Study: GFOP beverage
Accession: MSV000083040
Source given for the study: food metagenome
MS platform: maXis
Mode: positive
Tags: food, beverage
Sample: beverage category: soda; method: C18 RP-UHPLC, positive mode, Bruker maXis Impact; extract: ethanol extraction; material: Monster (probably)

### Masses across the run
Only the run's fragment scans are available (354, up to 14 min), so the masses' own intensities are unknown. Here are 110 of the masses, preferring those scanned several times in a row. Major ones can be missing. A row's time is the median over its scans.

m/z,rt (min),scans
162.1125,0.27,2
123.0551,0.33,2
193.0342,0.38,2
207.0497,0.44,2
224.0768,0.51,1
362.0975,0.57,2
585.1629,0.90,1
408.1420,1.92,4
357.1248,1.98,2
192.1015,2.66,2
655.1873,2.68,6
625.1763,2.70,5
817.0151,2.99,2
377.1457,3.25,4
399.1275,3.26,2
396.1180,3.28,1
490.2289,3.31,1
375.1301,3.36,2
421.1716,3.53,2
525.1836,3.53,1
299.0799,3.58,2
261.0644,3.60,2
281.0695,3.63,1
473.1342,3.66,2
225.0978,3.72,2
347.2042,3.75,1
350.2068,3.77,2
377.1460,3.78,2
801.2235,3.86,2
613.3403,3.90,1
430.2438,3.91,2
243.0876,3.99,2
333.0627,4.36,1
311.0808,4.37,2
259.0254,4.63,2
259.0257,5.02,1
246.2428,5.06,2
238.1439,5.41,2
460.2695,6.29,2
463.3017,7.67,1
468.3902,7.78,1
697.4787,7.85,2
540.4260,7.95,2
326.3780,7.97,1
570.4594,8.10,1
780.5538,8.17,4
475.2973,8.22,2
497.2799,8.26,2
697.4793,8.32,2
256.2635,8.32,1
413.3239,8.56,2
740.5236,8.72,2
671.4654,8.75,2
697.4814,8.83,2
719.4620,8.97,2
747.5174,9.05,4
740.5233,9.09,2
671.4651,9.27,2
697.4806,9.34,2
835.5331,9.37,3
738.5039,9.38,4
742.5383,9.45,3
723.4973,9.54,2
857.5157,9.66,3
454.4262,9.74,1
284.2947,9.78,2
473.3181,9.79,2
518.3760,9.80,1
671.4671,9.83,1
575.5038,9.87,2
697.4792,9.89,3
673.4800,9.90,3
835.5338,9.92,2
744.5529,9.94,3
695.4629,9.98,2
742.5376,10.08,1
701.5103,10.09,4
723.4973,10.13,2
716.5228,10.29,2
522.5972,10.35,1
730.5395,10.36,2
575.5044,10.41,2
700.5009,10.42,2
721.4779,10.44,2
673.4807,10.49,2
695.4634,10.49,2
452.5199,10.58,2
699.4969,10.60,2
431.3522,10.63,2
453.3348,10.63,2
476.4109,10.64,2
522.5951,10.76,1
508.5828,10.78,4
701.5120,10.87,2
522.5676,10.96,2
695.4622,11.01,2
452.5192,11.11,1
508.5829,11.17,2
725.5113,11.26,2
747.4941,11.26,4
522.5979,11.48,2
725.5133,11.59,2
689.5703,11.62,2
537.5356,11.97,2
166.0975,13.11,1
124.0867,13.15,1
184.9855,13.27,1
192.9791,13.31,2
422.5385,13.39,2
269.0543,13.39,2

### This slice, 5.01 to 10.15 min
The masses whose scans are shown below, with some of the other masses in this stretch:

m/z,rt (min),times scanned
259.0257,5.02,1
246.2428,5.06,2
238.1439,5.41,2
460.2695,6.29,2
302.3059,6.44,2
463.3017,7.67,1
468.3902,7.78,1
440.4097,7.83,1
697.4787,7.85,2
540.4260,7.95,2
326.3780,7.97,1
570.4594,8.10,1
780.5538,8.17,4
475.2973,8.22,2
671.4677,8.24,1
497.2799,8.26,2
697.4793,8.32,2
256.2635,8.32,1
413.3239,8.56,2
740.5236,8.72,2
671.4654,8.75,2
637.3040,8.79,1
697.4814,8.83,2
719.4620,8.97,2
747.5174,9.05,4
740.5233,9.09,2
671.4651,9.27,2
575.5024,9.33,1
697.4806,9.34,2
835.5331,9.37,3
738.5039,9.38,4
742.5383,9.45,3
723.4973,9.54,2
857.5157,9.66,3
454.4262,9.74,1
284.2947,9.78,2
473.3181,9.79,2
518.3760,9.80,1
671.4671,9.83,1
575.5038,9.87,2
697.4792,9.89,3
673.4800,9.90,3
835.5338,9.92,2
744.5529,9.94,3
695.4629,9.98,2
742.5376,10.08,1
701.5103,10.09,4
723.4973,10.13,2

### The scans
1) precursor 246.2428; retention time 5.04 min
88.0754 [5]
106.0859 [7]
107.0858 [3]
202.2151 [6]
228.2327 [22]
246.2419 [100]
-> Composition C14H32NO2+; not identified further. (p = 1.00).
Annotated peaks: 88.0754: C4H10NO+; 106.0859: C4H12NO2+; 107.0858: C8H11+; 228.2327: C14H30NO+ (loss of H2O); 246.2419: C14H32NO2+ precursor
Ranked candidates: 2-[decyl(2-hydroxyethyl)amino]ethanol, CCCCCCCCCCN(CCO)CCO as [M+H]+: 0.16; Myristic acid, CCCCCCCCCCCCCC(=O)O as [M+NH4]+: 0.06; other: 0.78

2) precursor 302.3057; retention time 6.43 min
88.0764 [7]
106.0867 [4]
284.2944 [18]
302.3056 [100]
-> Composition C18H40NO2+; not identified further. (p = 1.00).
Annotated peaks: 284.2944: C18H38NO+ (loss of H2O); 302.3056: C18H40NO2+ precursor

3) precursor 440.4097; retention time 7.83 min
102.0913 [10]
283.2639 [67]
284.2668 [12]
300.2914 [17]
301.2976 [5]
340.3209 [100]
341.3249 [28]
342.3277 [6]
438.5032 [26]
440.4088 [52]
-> Likely formula C27H53NO3 ([M+H]+, ion C27H54NO3+).

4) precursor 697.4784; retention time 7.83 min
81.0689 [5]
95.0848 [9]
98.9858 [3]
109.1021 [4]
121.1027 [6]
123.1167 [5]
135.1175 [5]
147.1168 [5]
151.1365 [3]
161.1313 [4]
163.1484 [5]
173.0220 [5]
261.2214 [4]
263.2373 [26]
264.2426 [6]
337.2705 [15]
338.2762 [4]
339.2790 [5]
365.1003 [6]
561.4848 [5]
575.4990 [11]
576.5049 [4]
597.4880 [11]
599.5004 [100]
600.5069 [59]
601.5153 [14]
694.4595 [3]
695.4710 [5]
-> Likely formula C39H69O8P ([M+H]+, ion C39H70O8P+). (p = 0.95). Class: Glycerophospholipids.
Annotated peaks: 81.0689: C6H9+; 95.0848: C7H11+; 123.1167: C9H15+; 135.1175: C10H15+; 147.1168: C11H15+; 163.1484: C12H19+; 261.2214: C18H29O+; 263.2373: C18H31O+; 561.4848: C36H65O4+; 597.4880: C39H65O4+; 599.5004: C39H67O4+ (loss of H3PO4); 601.5153: C39H69O4+ (loss of HO4P)

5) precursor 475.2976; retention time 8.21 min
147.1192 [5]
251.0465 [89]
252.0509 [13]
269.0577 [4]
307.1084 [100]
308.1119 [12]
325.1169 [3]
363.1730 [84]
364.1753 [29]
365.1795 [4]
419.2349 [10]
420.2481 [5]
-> Likely formula C28H43O4P ([M+H]+, ion C28H44O4P+). (p = 0.90). Class: Organic phosphoric acids and derivatives.
Annotated peaks: 251.0465: C12H12O4P+; 307.1084: C16H20O4P+; 419.2349: C24H36O4P+ (loss of C4H8)

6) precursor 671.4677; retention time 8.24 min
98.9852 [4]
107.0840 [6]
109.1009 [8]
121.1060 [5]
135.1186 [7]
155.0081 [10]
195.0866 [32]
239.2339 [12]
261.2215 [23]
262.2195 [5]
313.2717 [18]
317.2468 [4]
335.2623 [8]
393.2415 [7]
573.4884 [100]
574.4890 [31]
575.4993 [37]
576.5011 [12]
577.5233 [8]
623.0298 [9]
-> Losses from the precursor: H3PO4 to 573.4884. Low-mass fragments fit 109.1009 C8H13+. No confident formula. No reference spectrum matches.

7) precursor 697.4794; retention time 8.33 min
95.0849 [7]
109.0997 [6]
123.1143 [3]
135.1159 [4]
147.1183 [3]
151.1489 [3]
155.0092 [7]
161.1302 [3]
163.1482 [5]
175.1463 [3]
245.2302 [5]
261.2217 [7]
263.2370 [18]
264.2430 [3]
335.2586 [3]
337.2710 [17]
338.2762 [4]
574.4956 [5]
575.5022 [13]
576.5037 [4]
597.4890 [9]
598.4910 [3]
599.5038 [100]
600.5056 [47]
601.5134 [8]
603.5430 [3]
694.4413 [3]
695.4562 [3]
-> Likely formula C39H69O8P ([M+H]+, ion C39H70O8P+). (p = 0.96). Class: Glycerophospholipids.
Annotated peaks: 95.0849: C7H11+; 155.0092: C3H8O5P+; 163.1482: C12H19+; 261.2217: C18H29O+; 263.2370: C18H31O+; 575.5022: C37H67O4+; 597.4890: C39H65O4+; 599.5038: C39H67O4+ (loss of H3PO4)

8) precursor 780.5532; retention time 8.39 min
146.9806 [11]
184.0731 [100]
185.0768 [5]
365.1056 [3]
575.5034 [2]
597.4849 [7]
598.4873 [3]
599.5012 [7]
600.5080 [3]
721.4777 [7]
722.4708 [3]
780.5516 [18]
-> Ion formula probably C42H80NNaO8P+. (p = 0.62). Class: Glycerophospholipids.
Annotated peaks: 146.9806: C2H5NaO4P+; 721.4777: C39H71NaO8P+ (loss of C3H9N); 780.5516: C42H80NNaO8P+ precursor

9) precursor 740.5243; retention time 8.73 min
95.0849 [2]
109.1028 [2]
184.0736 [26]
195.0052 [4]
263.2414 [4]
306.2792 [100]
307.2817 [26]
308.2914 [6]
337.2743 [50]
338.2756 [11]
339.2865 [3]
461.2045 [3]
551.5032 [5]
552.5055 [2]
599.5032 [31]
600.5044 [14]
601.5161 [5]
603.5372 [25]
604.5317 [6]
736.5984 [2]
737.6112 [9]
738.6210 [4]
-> Composition C41H75NO8P+; not identified further. (p = 1.00). Class: Glycerophospholipids.
Annotated peaks: 184.0736: C5H15NO4P+; 195.0052: C5H8O6P+; 306.2792: C20H36NO+; 337.2743: C21H37O3+; 551.5032: C35H67O4+; 599.5032: C39H67O4+; 601.5161: C39H69O4+

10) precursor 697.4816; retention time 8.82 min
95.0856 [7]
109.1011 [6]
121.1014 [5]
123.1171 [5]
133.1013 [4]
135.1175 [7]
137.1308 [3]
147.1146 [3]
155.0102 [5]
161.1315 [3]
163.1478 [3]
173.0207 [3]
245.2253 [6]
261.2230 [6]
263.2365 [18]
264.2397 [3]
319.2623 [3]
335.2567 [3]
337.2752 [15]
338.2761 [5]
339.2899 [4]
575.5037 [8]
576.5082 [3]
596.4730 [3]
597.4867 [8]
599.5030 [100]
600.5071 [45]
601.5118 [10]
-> Likely formula C39H69O8P ([M+H]+, ion C39H70O8P+). (p = 0.96). Class: Glycerophospholipids.
Annotated peaks: 95.0856: C7H11+; 109.1011: C8H13+; 121.1014: C9H13+; 123.1171: C9H15+; 133.1013: C10H13+; 135.1175: C10H15+; 155.0102: C3H8O5P+; 245.2253: C18H29+; 263.2365: C18H31O+; 575.5037: C37H67O4+; 597.4867: C39H65O4+; 599.5030: C39H67O4+ (loss of H3PO4)

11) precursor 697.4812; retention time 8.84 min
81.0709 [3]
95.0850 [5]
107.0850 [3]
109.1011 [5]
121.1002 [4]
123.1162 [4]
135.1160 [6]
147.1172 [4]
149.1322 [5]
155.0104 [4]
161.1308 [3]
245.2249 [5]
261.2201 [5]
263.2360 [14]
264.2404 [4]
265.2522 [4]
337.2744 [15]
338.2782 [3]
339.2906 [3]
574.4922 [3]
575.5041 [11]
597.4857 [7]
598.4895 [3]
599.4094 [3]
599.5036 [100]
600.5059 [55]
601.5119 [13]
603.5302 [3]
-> Likely formula C39H69O8P ([M+H]+, ion C39H70O8P+). (p = 0.96).
Annotated peaks: 95.0850: C7H11+; 109.1011: C8H13+; 121.1002: C9H13+; 123.1162: C9H15+; 135.1160: C10H15+; 147.1172: C11H15+; 149.1322: C11H17+; 245.2249: C18H29+; 261.2201: C18H29O+; 263.2360: C18H31O+; 337.2744: C21H37O3+; 575.5041: C37H67O4+; 597.4857: C39H65O4+; 599.5036: C39H67O4+ (loss of H3PO4)

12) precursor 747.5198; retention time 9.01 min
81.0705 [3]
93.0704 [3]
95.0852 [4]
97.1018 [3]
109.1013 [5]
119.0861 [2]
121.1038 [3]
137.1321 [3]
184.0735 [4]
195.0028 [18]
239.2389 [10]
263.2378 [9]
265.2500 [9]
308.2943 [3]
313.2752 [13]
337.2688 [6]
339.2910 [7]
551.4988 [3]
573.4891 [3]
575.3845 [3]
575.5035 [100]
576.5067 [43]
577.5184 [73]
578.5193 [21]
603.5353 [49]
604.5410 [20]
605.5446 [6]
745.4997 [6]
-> Ion formula probably C40H76O10P+.
Annotated peaks: 109.1013: C8H13+; 575.5035: C37H67O4+; 577.5184: C37H69O4+; 603.5353: C39H71O4+

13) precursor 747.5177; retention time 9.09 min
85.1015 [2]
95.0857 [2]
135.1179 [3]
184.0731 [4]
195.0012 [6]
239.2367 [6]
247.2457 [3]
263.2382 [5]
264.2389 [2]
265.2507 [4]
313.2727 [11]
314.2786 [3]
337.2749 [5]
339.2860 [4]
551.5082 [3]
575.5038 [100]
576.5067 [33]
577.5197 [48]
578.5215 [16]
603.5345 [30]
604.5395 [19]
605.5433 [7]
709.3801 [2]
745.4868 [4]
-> Ion formula probably C40H76O10P+.
Annotated peaks: 239.2367: C16H31O+; 313.2727: C19H37O3+; 575.5038: C37H67O4+; 577.5197: C37H69O4+; 603.5345: C39H71O4+; 604.5395: C39H72O4+•

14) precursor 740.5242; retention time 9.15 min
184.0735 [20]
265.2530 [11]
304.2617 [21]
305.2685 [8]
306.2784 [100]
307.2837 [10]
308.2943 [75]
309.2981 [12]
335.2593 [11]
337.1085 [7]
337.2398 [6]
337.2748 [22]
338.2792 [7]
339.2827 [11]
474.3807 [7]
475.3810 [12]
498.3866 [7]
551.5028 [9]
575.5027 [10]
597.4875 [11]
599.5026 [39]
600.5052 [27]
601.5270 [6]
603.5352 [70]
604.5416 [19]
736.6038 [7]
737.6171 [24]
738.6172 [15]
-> Composition C41H75NO8P+; not identified further. (p = 0.98). Class: Glycerophospholipids.
Annotated peaks: 184.0735: C5H15NO4P+; 265.2530: C18H33O+; 304.2617: C20H34NO+; 305.2685: C17H37O4+; 306.2784: C20H36NO+; 308.2943: C20H38NO+; 335.2593: C24H33N+•; 551.5028: C35H67O4+; 575.5027: C37H67O4+; 597.4875: C39H65O4+; 599.5026: C39H67O4+; 603.5352: C39H71O4+

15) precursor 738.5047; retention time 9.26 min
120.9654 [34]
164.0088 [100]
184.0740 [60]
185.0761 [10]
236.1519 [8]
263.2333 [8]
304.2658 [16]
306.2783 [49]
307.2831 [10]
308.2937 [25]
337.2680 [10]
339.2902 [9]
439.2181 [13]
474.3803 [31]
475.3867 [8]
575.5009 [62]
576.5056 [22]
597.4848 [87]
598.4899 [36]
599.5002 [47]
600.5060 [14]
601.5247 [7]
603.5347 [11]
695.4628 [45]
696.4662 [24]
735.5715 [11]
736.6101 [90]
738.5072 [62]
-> Composition C39H74NNaO8P+; not identified further. (p = 0.97). Class: Glycerophospholipids.
Annotated peaks: 164.0088: C2H8NNaO4P+; 263.2333: C16H32NaO+; 306.2783: C20H36NO+; 308.2937: C20H38NO+; 339.2902: C21H39O3+; 599.5002: C37H68NaO4+; 695.4628: C37H69NaO8P+ (loss of C2H5N); 738.5072: C39H74NNaO8P+ precursor

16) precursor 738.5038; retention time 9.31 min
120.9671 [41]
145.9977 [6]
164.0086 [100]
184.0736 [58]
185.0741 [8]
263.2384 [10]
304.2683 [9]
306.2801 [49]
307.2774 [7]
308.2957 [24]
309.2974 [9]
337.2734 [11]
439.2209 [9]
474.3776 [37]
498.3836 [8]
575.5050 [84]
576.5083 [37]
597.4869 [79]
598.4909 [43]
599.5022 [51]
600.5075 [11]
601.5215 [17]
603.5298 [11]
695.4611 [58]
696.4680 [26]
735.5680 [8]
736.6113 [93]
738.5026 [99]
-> Composition C39H74NNaO8P+; not identified further. (p = 0.98).
Annotated peaks: 145.9977: C2H6NNaO3P+; 164.0086: C2H8NNaO4P+; 337.2734: C21H37O3+; 439.2209: C21H37NaO6P+; 598.4909: C33H70NNaO4P+; 603.5298: C37H72NaO4+; 695.4611: C37H69NaO8P+ (loss of C2H5N); 738.5026: C39H74NNaO8P+ precursor

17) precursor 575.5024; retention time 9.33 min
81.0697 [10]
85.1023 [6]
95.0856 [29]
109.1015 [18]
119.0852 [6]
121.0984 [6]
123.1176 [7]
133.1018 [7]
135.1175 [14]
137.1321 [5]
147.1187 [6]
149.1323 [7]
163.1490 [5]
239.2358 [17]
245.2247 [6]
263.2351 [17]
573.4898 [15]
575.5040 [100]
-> Ion formula probably C37H67O4+. This spectrum alone may not be enough to confirm it. (p = 0.69).
Annotated peaks: 81.0697: C6H9+; 95.0856: C7H11+; 109.1015: C8H13+; 119.0852: C9H11+; 123.1176: C9H15+; 133.1018: C10H13+; 135.1175: C10H15+; 137.1321: C10H17+; 149.1323: C11H17+; 239.2358: C16H31O+; 575.5040: C37H67O4+ precursor

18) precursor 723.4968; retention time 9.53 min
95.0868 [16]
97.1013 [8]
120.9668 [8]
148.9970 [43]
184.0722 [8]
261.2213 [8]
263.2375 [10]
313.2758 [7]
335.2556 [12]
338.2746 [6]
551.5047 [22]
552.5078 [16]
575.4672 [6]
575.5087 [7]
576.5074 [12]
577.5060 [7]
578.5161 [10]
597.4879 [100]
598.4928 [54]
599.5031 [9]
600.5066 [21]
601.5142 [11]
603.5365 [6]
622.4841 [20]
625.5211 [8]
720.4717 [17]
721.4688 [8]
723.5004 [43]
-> Likely formula C41H71O8P ([M+H]+, ion C41H72O8P+). (p = 0.77). Class: Glycerophospholipids.
Annotated peaks: 97.1013: C7H13+; 261.2213: C18H29O+; 263.2375: C18H31O+; 551.5047: C35H67O4+; 575.4672: C36H63O5+; 597.4879: C39H65O4+; 598.4928: C39H66O4+•; 599.5031: C39H67O4+; 723.5004: C41H72O8P+ precursor
Ranked candidates for C41H71O8P [M+H]+: CCC=CCC=CCC=CCCCCCCCC(=O)OC(COC(=O)CCCCCCCC=CCC=CCCCCC)COP(=O)(O)OCC: 0.14; CCC=CCC=CCC=CCC=CCCCCCCCCC(=O)OC(COC(=O)CCCCCCCC=CCCCC)COP(=O)(O)OCC: 0.10; CCC=CCC=CCC=CCCCCCC(=O)OC(COC(=O)CCCCCCCCCC=CCC=CCCCCC)COP(=O)(O)OCC: 0.09; CCC=CCC=CCC=CCCCCCCCCCC(=O)OC(COC(=O)CCCCCCCC=CCC=CCCC)COP(=O)(O)OCC: 0.08; CCC=CCC=CCC=CCC=CCC=CCCCC(=O)OC(COC(=O)CCCCCCCCCCCCCCC)COP(=O)(O)OCC: 0.06; other: 0.53

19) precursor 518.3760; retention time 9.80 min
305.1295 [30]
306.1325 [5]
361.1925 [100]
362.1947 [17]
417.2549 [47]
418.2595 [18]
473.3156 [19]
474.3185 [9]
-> Formula candidates: C31H53NO3P+ 0.11. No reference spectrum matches.

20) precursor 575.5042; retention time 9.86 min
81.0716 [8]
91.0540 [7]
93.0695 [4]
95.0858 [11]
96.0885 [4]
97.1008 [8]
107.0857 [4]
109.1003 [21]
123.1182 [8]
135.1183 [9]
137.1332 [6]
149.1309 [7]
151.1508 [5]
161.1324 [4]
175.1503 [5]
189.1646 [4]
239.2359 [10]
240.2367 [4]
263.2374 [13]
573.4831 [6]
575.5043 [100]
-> Formula candidates: C37H67O4+ 0.68. Top candidate: [M+H]+ of C37H66O4. Under C37H67O4+: assigned ions: 263.2374 C18H31O+, 239.2359 C16H31O+, 161.1324 C12H17+, 137.1332 C10H17+, 109.1003 C8H13+, 107.0857 C8H11+, 97.1008 C7H13+, 95.0858 C7H11+, 93.0695 C7H9+, 91.0540 C7H7+. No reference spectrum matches.

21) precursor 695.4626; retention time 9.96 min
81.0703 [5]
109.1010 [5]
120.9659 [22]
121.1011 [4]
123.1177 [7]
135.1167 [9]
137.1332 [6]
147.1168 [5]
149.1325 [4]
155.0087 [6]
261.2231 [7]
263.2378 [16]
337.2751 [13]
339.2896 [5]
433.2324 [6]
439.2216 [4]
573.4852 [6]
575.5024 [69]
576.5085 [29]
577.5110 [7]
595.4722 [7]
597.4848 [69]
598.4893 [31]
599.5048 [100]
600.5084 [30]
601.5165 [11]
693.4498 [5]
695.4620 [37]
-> Composition C37H69NaO8P+; not identified further.

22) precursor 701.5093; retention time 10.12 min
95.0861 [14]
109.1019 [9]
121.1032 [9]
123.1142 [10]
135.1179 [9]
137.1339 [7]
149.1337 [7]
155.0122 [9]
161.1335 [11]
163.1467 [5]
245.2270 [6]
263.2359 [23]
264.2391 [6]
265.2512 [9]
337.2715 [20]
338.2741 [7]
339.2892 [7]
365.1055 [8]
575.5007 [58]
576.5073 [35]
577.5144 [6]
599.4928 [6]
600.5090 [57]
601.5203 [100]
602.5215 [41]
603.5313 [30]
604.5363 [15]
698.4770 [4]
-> [M+H]+ of C39H73O8P; a weak lead is CCCCCC=CCC=CCCCCCCCC(=O)OCC(COP(=O)(O)OCC)OC(=O)CCCCCCCCCCCCCCC or something close to it. (p = 0.52). Class: Glycerophospholipids.
Annotated peaks: 95.0861: C7H11+; 109.1019: C8H13+; 245.2270: C18H29+; 263.2359: C18H31O+; 265.2512: C18H33O+; 339.2892: C21H39O3+; 575.5007: C37H67O4+; 600.5090: C39H68O4+•; 601.5203: C39H69O4+; 603.5313: C39H71O4+ (loss of H3PO4)

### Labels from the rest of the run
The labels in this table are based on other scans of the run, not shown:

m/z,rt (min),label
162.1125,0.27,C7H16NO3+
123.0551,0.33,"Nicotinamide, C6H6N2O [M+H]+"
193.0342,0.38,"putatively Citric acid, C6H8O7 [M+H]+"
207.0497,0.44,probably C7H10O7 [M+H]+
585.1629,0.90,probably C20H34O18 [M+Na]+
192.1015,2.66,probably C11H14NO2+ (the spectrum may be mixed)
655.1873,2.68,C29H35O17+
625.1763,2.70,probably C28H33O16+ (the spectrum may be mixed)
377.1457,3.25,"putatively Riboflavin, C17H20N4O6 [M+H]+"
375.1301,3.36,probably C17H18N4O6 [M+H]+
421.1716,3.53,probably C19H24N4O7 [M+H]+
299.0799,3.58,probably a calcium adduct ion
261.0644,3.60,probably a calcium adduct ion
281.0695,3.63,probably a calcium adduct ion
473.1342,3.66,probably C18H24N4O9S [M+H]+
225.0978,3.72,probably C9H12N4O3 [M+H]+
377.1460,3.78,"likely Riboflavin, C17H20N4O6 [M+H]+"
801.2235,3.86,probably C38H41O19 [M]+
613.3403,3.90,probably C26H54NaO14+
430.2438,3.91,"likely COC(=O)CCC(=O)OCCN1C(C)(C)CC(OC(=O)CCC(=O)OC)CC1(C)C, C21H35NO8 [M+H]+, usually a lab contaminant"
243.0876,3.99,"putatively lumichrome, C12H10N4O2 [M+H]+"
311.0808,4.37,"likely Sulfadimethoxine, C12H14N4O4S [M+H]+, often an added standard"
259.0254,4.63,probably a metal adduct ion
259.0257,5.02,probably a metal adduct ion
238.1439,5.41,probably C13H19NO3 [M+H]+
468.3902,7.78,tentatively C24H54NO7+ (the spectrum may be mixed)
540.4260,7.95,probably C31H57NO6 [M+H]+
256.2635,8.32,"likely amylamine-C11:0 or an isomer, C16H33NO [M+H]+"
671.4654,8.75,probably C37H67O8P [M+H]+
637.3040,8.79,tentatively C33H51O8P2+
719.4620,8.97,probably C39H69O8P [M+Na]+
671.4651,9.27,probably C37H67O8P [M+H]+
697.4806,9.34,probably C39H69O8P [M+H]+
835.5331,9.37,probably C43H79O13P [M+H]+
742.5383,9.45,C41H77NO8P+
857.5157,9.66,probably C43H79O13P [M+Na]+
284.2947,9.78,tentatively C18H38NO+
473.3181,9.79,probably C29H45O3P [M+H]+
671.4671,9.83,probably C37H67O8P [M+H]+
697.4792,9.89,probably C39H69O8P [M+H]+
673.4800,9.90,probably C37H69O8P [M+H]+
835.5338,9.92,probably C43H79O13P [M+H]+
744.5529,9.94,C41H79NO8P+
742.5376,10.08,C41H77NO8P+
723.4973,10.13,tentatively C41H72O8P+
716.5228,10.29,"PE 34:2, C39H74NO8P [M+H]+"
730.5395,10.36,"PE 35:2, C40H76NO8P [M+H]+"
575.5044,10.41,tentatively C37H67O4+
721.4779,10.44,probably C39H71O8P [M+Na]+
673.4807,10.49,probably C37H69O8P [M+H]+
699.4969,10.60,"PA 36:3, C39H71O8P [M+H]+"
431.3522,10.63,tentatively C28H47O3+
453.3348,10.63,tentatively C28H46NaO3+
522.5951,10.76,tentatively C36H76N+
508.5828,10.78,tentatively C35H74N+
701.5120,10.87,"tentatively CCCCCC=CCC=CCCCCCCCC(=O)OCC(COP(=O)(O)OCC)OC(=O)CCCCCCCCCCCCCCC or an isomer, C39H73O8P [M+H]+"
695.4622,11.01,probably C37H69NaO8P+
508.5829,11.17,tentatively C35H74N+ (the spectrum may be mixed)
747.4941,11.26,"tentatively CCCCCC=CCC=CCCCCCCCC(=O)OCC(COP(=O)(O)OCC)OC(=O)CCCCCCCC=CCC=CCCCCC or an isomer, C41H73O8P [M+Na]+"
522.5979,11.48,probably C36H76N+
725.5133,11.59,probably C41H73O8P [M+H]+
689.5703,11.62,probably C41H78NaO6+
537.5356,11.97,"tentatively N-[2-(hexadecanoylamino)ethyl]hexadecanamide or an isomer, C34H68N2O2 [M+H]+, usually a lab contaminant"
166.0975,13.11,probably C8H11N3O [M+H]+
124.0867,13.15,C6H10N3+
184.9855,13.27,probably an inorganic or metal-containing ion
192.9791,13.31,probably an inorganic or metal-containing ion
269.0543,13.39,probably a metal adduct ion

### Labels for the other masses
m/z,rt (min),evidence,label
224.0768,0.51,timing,probably [M+NH4]+ of the molecule that gives 207.0497 (C7H10O7)
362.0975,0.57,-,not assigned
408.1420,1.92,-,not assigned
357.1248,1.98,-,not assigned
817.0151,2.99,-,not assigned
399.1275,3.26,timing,probably [M+Na]+ of the molecule that gives 377.1457 (putatively Riboflavin)
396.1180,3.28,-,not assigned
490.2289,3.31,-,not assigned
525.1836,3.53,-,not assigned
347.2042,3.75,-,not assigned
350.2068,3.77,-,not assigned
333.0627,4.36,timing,"probably [M+Na]+ of the molecule that gives 311.0808 (likely Sulfadimethoxine), often an added standard"
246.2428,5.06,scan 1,C14H32NO2+
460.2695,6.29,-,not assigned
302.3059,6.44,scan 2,C18H40NO2+
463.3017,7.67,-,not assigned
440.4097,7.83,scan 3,probably C27H53NO3 [M+H]+
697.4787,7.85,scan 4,probably C39H69O8P [M+H]+
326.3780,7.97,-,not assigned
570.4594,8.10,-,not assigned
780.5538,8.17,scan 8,tentatively C42H80NNaO8P+
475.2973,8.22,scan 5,probably C28H43O4P [M+H]+
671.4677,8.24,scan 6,not assigned
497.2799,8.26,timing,probably [M+Na]+ of the molecule that gives 475.2973 (C28H43O4P)
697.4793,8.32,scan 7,probably C39H69O8P [M+H]+
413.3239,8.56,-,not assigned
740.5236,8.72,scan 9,C41H75NO8P+
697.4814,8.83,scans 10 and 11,probably C39H69O8P [M+H]+
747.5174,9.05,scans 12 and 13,tentatively C40H76O10P+
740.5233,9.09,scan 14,C41H75NO8P+
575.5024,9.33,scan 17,tentatively C37H67O4+
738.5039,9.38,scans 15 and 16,C39H74NNaO8P+
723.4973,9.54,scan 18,probably C41H71O8P [M+H]+
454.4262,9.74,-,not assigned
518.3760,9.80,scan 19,not assigned
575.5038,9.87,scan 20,not assigned
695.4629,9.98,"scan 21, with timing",probably [M+Na]+ of the molecule that gives 673.4800 (C37H69O8P)
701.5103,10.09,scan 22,"tentatively CCCCCC=CCC=CCCCCCCCC(=O)OCC(COP(=O)(O)OCC)OC(=O)CCCCCCCCCCCCCCC or an isomer, C39H73O8P [M+H]+"
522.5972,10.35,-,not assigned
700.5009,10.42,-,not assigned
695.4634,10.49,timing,probably [M+Na]+ of the molecule that gives 673.4807 (C37H69O8P)
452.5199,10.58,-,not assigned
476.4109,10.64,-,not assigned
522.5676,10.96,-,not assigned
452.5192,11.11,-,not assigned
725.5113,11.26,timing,probably [M+H]+ of the molecule that gives 747.4941 (C41H73O8P)
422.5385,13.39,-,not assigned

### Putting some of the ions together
- At 0.44 min, 2 masses probably come from one molecule, C7H10O7: 207.0497 [M+H]+ and 224.0768 [M+NH4]+.
- At 3.25 min, 2 masses probably come from one molecule, putatively Riboflavin (C17H20N4O6): 377.1457 [M+H]+ and 399.1275 [M+Na]+.
- At 4.37 min, 2 masses probably come from one molecule, likely Sulfadimethoxine (C12H14N4O4S), often an added standard: 311.0808 [M+H]+ and 333.0627 [M+Na]+.
- At 8.22 min, 2 masses probably come from one molecule, C28H43O4P: 475.2973 [M+H]+ and 497.2799 [M+Na]+.
- At 9.90 min, 2 masses probably come from one molecule, C37H69O8P: 673.4800 [M+H]+ and 695.4629 [M+Na]+.
- At 10.49 min, 2 masses probably come from one molecule, C37H69O8P: 673.4807 [M+H]+ and 695.4634 [M+Na]+.
- At 11.26 min, 2 masses probably come from one molecule, tentatively CCCCCC=CCC=CCCCCCCCC(=O)OCC(COP(=O)(O)OCC)OC(=O)CCCCCCCC=CCC=CCCCCC or an isomer (C41H73O8P): 747.4941 [M+Na]+ and 725.5113 [M+H]+.